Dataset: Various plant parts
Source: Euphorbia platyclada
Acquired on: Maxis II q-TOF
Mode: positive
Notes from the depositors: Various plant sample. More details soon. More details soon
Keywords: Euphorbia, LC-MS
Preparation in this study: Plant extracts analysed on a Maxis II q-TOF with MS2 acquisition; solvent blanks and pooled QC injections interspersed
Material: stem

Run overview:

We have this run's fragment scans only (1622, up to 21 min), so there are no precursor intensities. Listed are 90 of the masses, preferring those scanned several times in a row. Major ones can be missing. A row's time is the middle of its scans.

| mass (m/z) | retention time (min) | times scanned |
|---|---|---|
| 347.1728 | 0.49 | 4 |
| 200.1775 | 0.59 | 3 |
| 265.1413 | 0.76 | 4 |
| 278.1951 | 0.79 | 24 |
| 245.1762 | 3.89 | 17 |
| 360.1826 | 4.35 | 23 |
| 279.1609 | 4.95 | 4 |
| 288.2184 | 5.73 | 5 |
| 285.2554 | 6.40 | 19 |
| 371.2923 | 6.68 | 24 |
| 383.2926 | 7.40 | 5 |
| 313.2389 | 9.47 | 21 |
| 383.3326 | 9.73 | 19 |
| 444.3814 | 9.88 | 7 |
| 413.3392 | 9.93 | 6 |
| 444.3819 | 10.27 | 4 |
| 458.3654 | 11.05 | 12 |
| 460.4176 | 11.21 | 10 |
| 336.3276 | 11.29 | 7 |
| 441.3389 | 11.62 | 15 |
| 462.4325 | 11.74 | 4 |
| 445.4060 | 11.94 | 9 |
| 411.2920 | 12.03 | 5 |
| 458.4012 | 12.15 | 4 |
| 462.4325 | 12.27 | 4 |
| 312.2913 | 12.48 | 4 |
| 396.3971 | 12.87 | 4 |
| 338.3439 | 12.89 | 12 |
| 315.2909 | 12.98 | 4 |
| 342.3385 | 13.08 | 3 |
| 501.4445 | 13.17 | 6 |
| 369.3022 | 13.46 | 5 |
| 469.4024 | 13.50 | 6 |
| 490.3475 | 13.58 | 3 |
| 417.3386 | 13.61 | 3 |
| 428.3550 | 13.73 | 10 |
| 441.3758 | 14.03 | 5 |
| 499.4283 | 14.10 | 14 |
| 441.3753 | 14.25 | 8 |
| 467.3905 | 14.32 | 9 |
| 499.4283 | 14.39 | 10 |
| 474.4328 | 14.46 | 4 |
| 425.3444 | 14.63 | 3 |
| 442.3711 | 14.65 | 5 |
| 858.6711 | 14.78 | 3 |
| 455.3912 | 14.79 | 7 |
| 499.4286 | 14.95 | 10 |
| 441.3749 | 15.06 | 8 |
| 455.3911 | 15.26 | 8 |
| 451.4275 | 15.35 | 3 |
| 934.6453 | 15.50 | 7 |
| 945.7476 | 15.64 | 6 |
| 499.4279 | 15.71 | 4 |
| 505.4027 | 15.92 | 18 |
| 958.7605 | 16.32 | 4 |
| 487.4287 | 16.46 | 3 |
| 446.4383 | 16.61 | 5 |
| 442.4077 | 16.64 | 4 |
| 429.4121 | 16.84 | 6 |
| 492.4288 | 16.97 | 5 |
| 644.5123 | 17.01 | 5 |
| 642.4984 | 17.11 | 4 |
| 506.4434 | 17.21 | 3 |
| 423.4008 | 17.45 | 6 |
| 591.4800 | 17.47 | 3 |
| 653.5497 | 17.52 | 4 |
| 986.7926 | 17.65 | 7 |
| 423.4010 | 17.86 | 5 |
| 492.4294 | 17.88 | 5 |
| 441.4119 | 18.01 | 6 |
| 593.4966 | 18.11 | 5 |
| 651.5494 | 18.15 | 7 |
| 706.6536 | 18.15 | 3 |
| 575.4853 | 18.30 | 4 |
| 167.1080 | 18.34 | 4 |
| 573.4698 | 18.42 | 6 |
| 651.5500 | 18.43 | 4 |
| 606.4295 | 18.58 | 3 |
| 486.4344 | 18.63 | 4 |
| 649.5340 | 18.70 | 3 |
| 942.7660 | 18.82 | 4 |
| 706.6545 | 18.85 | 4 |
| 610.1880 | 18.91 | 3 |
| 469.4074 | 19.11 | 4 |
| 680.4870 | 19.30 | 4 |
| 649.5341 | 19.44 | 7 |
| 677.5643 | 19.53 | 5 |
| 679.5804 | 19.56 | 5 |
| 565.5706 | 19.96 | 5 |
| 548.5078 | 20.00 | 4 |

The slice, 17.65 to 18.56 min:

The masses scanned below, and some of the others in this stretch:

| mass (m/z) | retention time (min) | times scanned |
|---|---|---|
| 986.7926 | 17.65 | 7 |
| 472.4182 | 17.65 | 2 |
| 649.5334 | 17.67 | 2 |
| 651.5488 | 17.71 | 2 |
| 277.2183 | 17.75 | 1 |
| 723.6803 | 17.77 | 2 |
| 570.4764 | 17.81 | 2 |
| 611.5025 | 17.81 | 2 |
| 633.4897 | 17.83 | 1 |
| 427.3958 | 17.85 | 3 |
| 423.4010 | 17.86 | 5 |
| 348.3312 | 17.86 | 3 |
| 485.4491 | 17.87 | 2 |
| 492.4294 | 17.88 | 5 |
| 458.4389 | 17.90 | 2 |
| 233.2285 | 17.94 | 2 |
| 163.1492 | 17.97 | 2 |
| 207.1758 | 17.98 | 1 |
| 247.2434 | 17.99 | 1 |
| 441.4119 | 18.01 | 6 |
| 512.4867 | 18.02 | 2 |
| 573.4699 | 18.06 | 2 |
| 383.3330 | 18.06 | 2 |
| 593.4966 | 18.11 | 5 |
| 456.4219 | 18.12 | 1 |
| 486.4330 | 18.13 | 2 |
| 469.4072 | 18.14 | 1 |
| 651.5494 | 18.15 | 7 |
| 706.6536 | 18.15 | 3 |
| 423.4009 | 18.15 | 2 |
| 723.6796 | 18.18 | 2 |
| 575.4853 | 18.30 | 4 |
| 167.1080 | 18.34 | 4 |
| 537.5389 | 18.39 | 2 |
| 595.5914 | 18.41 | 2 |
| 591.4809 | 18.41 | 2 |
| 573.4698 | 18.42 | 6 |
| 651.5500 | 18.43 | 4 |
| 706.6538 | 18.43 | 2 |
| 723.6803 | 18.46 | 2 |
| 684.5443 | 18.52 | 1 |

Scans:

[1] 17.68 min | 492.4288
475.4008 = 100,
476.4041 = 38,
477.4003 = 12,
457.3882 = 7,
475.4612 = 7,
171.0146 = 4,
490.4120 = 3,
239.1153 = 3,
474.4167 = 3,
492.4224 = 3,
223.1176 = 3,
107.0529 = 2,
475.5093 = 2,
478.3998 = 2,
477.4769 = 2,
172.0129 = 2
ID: Ranked ion formulas (unconfirmed): C27H58NO6+ 0.59. If C27H58NO6+: peaks explained: 475.4008 C27H55O6+, 457.3882 C27H53O5+. Neutral losses: NH3 to 475.4008.

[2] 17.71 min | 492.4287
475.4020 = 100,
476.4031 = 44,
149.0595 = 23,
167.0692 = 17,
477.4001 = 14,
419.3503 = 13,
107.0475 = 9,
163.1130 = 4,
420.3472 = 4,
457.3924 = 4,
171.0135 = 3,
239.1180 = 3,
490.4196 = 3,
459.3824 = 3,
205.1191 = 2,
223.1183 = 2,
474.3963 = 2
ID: Ranked ion formulas (unconfirmed): C28H59KN3O+ 0.12. Neutral losses: NH3 to 475.4020.

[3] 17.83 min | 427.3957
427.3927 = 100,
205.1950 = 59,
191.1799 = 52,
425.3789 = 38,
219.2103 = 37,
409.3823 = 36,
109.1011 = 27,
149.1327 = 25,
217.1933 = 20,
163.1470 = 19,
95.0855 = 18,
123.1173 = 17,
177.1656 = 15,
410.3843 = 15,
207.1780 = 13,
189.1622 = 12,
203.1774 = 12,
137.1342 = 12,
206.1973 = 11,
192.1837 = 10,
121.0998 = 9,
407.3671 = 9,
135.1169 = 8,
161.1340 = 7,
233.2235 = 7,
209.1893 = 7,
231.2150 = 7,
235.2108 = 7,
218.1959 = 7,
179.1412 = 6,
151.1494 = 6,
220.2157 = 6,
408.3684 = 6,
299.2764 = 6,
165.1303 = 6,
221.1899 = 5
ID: Likely formula C30H50O ([M+H]+, ion C30H51O+). Class: Prenol lipids.
Annotated peaks: m/z 95.0855 C7H11+; m/z 109.1011 C8H13+; m/z 137.1342 C10H17+; m/z 151.1494 C11H19+; m/z 161.1340 C12H17+; m/z 177.1656 C13H21+; m/z 179.1412 C12H19O+; m/z 189.1622 C14H21+; m/z 205.1950 C15H25+; m/z 209.1893 C14H25O+; m/z 217.1933 C16H25+; m/z 219.2103 C16H27+; m/z 221.1899 C15H25O+; m/z 299.2764 C22H35+; m/z 409.3823 C30H49+ loss of H2O; m/z 427.3927 C30H51O+ (precursor)

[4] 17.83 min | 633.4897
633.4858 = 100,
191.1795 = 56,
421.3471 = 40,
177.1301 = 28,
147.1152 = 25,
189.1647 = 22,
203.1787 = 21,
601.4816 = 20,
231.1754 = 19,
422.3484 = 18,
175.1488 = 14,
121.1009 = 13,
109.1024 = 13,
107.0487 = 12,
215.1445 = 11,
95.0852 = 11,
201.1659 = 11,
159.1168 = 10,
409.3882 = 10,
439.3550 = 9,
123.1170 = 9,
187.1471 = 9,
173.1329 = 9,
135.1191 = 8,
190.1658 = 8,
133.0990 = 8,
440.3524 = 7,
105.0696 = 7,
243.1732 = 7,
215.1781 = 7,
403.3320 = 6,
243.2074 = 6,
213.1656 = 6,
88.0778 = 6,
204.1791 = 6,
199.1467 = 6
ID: Best ion formula, uncertain: C40H66NaO4+. Another ion of the same compound would help confirm this.
Annotated peaks: m/z 95.0852 C7H11+; m/z 105.0696 C8H9+; m/z 107.0487 C7H7O+; m/z 109.1024 C8H13+; m/z 159.1168 C12H15+; m/z 173.1329 C13H17+; m/z 175.1488 C13H19+; m/z 189.1647 C14H21+; m/z 201.1659 C15H21+; m/z 213.1656 C16H21+; m/z 215.1445 C15H19O+; m/z 231.1754 C16H23O+; m/z 633.4858 C40H66NaO4+ (precursor)

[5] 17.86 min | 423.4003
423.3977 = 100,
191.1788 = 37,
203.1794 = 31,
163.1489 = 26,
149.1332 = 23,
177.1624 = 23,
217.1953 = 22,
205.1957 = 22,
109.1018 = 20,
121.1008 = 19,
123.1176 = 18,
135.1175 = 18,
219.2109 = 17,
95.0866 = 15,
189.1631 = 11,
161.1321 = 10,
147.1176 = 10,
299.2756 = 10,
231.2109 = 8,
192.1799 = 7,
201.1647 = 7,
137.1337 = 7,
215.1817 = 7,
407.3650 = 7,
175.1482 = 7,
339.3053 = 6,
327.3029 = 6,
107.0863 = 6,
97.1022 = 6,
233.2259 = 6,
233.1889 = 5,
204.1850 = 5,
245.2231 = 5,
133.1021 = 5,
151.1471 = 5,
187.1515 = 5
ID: Best ion formula, uncertain: C31H51+. This scan alone may not settle the call.
Annotated peaks: m/z 95.0866 C7H11+; m/z 97.1022 C7H13+; m/z 107.0863 C8H11+; m/z 109.1018 C8H13+; m/z 133.1021 C10H13+; m/z 137.1337 C10H17+; m/z 147.1176 C11H15+; m/z 151.1471 C11H19+; m/z 161.1321 C12H17+; m/z 175.1482 C13H19+; m/z 177.1624 C13H21+; m/z 189.1631 C14H21+; m/z 201.1647 C15H21+; m/z 205.1957 C15H25+; m/z 215.1817 C16H23+; m/z 217.1953 C16H25+; m/z 219.2109 C16H27+; m/z 231.2109 C17H27+; m/z 233.2259 C17H29+; m/z 299.2756 C22H35+; m/z 327.3029 C24H39+ loss of C7H12; m/z 339.3053 C25H39+ loss of C6H12; m/z 407.3650 C30H47+ loss of CH4; m/z 423.3977 C31H51+ (precursor)

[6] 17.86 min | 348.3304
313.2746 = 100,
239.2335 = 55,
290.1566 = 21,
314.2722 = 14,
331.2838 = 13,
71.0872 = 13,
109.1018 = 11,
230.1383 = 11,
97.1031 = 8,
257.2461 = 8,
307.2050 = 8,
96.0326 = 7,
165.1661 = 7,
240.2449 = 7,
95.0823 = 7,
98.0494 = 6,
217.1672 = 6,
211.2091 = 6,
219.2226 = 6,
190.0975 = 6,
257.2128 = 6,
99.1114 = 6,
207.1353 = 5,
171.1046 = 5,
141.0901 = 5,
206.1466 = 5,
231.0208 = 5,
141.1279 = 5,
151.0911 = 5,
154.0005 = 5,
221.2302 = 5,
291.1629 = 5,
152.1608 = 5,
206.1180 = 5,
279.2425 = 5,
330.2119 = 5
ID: By mass alone: 109.1018 C8H13+, 97.1031 C7H13+, 71.0872 C5H11+.

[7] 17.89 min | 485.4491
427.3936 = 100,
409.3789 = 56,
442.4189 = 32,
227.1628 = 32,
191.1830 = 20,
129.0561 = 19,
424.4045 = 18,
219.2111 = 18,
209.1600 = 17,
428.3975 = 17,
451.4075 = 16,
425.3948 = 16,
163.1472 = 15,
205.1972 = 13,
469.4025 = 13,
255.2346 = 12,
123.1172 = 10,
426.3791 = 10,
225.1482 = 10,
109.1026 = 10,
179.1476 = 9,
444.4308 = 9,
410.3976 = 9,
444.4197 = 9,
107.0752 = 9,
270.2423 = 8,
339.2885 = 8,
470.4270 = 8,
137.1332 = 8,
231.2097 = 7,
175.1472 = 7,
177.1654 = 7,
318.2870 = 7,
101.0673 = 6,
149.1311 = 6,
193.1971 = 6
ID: Ranked ion formulas (unconfirmed): C32H57N2O+ 0.12. By mass alone: 137.1332 C10H17+, 109.1026 C8H13+.

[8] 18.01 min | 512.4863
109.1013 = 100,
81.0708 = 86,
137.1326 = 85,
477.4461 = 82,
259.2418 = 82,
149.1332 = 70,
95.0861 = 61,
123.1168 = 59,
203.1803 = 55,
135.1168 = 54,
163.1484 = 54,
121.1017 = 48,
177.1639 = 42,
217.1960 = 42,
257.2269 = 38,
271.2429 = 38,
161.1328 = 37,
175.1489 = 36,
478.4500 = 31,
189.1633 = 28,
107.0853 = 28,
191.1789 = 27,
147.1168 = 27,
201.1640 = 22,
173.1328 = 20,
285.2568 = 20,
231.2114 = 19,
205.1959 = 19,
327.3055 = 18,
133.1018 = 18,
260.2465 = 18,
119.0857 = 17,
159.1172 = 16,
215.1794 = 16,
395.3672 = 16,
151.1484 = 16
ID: Likely formula C35H58O ([M+NH4]+, ion C35H62NO+). This scan alone may not settle the call.
Annotated peaks: m/z 81.0708 C6H9+; m/z 95.0861 C7H11+; m/z 107.0853 C8H11+; m/z 109.1013 C8H13+; m/z 119.0857 C9H11+; m/z 133.1018 C10H13+; m/z 137.1326 C10H17+; m/z 147.1168 C11H15+; m/z 151.1484 C11H19+; m/z 159.1172 C12H15+; m/z 161.1328 C12H17+; m/z 173.1328 C13H17+; m/z 175.1489 C13H19+; m/z 177.1639 C13H21+; m/z 189.1633 C14H21+; m/z 201.1640 C15H21+; m/z 205.1959 C15H25+; m/z 215.1794 C16H23+; m/z 217.1960 C16H25+; m/z 231.2114 C17H27+; m/z 257.2269 C19H29+; m/z 259.2418 C19H31+; m/z 271.2429 C20H31+; m/z 285.2568 C21H33+; m/z 327.3055 C24H39+; m/z 395.3672 C29H47+; m/z 477.4461 C35H57+ loss of H2O + NH3

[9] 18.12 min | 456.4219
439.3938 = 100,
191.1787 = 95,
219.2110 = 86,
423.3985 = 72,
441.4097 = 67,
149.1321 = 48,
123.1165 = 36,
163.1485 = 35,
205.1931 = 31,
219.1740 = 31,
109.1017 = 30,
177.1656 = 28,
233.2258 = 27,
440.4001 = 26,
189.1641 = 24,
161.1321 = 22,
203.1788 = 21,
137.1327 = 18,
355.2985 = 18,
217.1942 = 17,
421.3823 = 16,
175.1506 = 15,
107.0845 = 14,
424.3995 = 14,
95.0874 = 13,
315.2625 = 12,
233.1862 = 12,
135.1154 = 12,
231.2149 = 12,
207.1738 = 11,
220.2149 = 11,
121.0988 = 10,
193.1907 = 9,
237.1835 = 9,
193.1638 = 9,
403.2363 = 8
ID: Likely formula C31H50O ([M+NH4]+, ion C31H54NO+). This scan alone may not settle the call.
Annotated peaks: m/z 95.0874 C7H11+; m/z 107.0845 C8H11+; m/z 109.1017 C8H13+; m/z 137.1327 C10H17+; m/z 161.1321 C12H17+; m/z 177.1656 C13H21+; m/z 189.1641 C14H21+; m/z 205.1931 C15H25+; m/z 207.1738 C14H23O+; m/z 217.1942 C16H25+; m/z 219.1740 C15H23O+; m/z 219.2110 C16H27+; m/z 233.2258 C17H29+; m/z 355.2985 C25H39O+; m/z 421.3823 C31H49+ loss of H2O + NH3; m/z 439.3938 C31H51O+ loss of NH3

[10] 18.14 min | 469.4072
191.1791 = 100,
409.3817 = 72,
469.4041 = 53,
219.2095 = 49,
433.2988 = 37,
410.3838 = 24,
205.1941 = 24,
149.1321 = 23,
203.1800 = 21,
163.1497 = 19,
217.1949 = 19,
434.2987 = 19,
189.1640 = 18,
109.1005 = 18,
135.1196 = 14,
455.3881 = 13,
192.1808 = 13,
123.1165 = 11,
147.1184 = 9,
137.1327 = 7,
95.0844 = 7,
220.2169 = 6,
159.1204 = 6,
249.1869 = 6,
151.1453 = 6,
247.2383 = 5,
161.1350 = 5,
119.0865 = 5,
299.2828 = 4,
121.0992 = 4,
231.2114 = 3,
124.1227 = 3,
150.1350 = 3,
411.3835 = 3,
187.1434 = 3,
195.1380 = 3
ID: The ion is C32H53O2+. This scan alone may not settle the call.
Annotated peaks: m/z 95.0844 C7H11+; m/z 109.1005 C8H13+; m/z 119.0865 C9H11+; m/z 137.1327 C10H17+; m/z 147.1184 C11H15+; m/z 189.1640 C14H21+; m/z 205.1941 C15H25+; m/z 217.1949 C16H25+; m/z 219.2095 C16H27+; m/z 249.1869 C16H25O2+; m/z 409.3817 C30H49+ loss of C2H4O2; m/z 455.3881 C31H51O2+ loss of CH2; m/z 469.4041 C32H53O2+ (precursor)
Ranked candidates for C32H52O2 [M+H]+: beta-amyrin acetate, CC(=O)OC1CCC2(C)C(CCC3(C)C2CC=C2C4CC(C)(C)CCC4(C)CCC23C)C1(C)C: 6%; CC(=O)OC1CCC2(C)C(CCC3(C)C2CC=C2C4C(C)C(C)CCC4(C)CCC23C)C1(C)C: 5%; other: 89%

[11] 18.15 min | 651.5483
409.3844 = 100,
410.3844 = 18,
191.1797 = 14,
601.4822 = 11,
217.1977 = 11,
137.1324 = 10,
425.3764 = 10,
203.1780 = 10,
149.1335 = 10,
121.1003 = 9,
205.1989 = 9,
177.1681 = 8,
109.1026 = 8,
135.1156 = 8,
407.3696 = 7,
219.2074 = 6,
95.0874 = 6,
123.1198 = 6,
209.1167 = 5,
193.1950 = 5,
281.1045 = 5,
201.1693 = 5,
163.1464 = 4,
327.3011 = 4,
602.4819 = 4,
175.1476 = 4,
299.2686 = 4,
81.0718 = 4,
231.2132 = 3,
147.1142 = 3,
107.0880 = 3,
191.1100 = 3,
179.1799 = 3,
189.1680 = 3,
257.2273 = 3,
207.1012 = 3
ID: By mass alone: 109.1026 C8H13+, 95.0874 C7H11+.

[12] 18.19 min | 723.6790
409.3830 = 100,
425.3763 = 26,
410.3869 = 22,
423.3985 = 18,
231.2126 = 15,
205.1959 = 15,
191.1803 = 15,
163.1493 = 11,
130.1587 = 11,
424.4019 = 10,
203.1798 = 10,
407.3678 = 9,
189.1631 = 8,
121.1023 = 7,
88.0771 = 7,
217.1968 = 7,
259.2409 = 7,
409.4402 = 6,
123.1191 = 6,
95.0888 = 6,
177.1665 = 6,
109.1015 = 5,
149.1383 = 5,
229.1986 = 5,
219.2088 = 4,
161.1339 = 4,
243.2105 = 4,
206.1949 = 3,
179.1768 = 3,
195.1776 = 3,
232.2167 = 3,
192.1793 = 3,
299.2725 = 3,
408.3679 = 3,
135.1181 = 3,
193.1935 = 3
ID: Best ion formula, uncertain: C48H87N2O2+. Another ion of the same compound would help confirm this.
Annotated peaks: m/z 88.0771 C4H10NO+; m/z 109.1015 C8H13+; m/z 130.1587 C8H20N+; m/z 161.1339 C12H17+; m/z 189.1631 C14H21+; m/z 205.1959 C15H25+; m/z 217.1968 C16H25+; m/z 231.2126 C17H27+; m/z 409.4402 C28H57O+; m/z 425.3763 C30H49O+

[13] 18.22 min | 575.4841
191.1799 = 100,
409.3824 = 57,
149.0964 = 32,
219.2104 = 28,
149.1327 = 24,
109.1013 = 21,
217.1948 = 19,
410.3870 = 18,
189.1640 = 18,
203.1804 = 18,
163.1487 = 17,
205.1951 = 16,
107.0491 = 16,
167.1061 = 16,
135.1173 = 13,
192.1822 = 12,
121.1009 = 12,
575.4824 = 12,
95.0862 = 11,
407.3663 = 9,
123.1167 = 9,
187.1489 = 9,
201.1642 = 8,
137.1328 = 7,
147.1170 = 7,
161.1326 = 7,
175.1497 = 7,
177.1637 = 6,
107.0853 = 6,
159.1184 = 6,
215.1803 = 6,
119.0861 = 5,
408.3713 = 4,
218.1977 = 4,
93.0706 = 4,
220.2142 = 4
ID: Likely formula C40H62O2 ([M+H]+, ion C40H63O2+).
Annotated peaks: m/z 95.0862 C7H11+; m/z 107.0491 C7H7O+; m/z 107.0853 C8H11+; m/z 109.1013 C8H13+; m/z 119.0861 C9H11+; m/z 137.1328 C10H17+; m/z 147.1170 C11H15+; m/z 149.0964 C10H13O+; m/z 159.1184 C12H15+; m/z 161.1326 C12H17+; m/z 167.1061 C10H15O2+; m/z 175.1497 C13H19+; m/z 177.1637 C13H21+; m/z 187.1489 C14H19+; m/z 189.1640 C14H21+; m/z 201.1642 C15H21+; m/z 205.1951 C15H25+; m/z 215.1803 C16H23+; m/z 217.1948 C16H25+; m/z 219.2104 C16H27+; m/z 407.3663 C30H47+; m/z 409.3824 C30H49+; m/z 575.4824 C40H63O2+ (precursor)

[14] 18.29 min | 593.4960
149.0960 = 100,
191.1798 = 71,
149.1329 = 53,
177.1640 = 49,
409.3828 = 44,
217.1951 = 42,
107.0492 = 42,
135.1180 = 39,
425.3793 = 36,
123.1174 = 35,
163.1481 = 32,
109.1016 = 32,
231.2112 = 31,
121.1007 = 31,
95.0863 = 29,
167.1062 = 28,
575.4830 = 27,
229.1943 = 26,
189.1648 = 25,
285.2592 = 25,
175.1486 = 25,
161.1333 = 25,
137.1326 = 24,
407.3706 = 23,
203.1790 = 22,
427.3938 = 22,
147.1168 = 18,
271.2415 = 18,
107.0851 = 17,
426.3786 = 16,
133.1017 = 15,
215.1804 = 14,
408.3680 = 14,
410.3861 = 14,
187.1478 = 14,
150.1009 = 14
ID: Likely formula C40H64O3 ([M+H]+, ion C40H65O3+).
Annotated peaks: m/z 95.0863 C7H11+; m/z 107.0492 C7H7O+; m/z 107.0851 C8H11+; m/z 109.1016 C8H13+; m/z 133.1017 C10H13+; m/z 137.1326 C10H17+; m/z 147.1168 C11H15+; m/z 149.0960 C10H13O+; m/z 161.1333 C12H17+; m/z 167.1062 C10H15O2+; m/z 175.1486 C13H19+; m/z 177.1640 C13H21+; m/z 187.1478 C14H19+; m/z 189.1648 C14H21+; m/z 215.1804 C16H23+; m/z 217.1951 C16H25+; m/z 229.1943 C17H25+; m/z 231.2112 C17H27+; m/z 271.2415 C20H31+; m/z 285.2592 C21H33+; m/z 407.3706 C30H47+; m/z 409.3828 C30H49+; m/z 425.3793 C30H49O+; m/z 427.3938 C30H51O+; m/z 575.4830 C40H63O2+ loss of H2O
Ranked candidates for C40H64O3 [M+H]+: C=C(C)C1CCC2(COC(=O)C3C(C=C(C)C)C3(C)C)CCC3(C)C(CCC4C5(C)CCC(O)C(C)(C)C5CCC43C)C12: 22%; other: 78%

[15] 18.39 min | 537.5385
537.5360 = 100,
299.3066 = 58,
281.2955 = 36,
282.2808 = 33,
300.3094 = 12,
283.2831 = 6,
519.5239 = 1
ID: Tentatively N-[2-(hexadecanoylamino)ethyl]hexadecanamide, CCCCCCCCCCCCCCCC(=O)NCCNC(=O)CCCCCCCCCCCCCCC or a related isomer (C34H68N2O2, [M+H]+).
Annotated peaks: m/z 281.2955 C18H37N2+; m/z 282.2808 C18H36NO+; m/z 299.3066 C18H39N2O+; m/z 537.5360 C34H69N2O2+ (precursor)

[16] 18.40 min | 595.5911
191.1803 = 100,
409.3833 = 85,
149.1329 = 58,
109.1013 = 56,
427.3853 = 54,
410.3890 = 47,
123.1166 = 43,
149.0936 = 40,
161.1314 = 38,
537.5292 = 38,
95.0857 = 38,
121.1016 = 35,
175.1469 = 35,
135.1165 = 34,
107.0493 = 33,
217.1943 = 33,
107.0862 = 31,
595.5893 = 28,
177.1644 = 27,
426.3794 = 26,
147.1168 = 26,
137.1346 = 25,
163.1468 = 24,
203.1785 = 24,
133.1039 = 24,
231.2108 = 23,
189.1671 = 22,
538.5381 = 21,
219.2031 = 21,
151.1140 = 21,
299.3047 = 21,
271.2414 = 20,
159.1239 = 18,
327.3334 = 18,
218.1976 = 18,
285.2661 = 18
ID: Ranked ion formulas (unconfirmed): C41H75N2+ 0.08. By mass alone: 107.0862 C8H11+.

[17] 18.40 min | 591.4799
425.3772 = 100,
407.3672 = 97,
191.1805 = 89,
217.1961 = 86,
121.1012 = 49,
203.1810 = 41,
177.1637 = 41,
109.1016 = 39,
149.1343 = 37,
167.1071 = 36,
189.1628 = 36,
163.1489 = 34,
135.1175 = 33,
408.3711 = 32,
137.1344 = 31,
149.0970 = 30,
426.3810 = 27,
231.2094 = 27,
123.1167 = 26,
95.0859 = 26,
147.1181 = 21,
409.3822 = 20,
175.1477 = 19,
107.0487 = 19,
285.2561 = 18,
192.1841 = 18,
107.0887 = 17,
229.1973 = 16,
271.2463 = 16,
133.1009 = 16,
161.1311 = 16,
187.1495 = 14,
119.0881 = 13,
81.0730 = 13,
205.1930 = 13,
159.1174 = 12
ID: Ranked ion formulas (unconfirmed): C40H63O3+ 0.19.

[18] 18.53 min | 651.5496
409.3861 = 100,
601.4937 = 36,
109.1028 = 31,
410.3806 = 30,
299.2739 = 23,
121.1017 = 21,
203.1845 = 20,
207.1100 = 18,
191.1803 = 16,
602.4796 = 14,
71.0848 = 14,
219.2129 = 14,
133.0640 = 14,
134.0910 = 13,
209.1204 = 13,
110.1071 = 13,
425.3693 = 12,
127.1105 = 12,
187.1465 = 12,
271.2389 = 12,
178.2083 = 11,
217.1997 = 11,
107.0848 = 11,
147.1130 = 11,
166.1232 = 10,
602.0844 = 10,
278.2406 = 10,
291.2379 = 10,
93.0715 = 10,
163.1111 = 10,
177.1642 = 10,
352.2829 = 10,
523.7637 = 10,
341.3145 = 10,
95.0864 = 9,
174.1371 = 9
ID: By mass alone: 109.1028 C8H13+, 95.0864 C7H11+, 93.0715 C7H9+, 71.0848 C5H11+.

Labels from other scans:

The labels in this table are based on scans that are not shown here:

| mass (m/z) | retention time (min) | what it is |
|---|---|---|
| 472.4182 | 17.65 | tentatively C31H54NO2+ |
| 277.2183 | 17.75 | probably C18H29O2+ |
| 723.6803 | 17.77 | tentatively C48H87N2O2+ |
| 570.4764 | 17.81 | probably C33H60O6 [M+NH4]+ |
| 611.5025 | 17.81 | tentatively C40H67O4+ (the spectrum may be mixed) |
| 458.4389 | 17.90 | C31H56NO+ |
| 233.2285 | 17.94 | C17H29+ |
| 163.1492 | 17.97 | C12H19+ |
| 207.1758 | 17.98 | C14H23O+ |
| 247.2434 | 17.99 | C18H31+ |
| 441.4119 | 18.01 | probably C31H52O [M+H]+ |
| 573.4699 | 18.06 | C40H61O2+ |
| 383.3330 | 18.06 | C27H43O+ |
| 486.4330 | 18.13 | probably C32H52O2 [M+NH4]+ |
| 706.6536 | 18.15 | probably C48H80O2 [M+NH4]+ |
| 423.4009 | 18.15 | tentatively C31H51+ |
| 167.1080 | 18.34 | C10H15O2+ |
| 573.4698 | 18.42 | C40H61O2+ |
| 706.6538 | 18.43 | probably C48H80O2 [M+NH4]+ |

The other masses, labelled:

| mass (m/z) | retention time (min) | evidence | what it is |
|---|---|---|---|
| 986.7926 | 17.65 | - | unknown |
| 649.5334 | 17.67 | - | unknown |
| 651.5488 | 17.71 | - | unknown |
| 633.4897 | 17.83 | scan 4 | tentatively C40H66NaO4+ |
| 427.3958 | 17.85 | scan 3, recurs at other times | probably C30H50O [M+H]+ (perhaps background, or a peak's tail) |
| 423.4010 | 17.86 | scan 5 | tentatively C31H51+ |
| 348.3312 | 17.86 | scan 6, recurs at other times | unknown (perhaps background, or a peak's tail) |
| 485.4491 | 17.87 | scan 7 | unknown |
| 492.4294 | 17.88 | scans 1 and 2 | unknown |
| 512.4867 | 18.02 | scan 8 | probably C35H58O [M+NH4]+ |
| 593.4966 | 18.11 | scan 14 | probably C40H64O3 [M+H]+ |
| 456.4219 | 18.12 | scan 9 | probably C31H50O [M+NH4]+ |
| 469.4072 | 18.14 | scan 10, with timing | probably [M+H]+ of the molecule that gives 486.4330 (C32H52O2) |
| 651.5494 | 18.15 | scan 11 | unknown |
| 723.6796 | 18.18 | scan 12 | tentatively C48H87N2O2+ |
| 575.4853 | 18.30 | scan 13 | probably C40H62O2 [M+H]+ |
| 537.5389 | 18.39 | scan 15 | tentatively N-[2-(hexadecanoylamino)ethyl]hexadecanamide or an isomer, C34H68N2O2 [M+H]+, usually a lab contaminant |
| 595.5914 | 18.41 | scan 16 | unknown |
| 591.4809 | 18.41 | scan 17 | unknown |
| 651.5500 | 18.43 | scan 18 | unknown |
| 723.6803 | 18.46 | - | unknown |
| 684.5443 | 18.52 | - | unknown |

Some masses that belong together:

- At 18.13 min, 2 masses probably come from one molecule, C32H52O2: 486.4330 [M+NH4]+ and 469.4072 [M+H]+.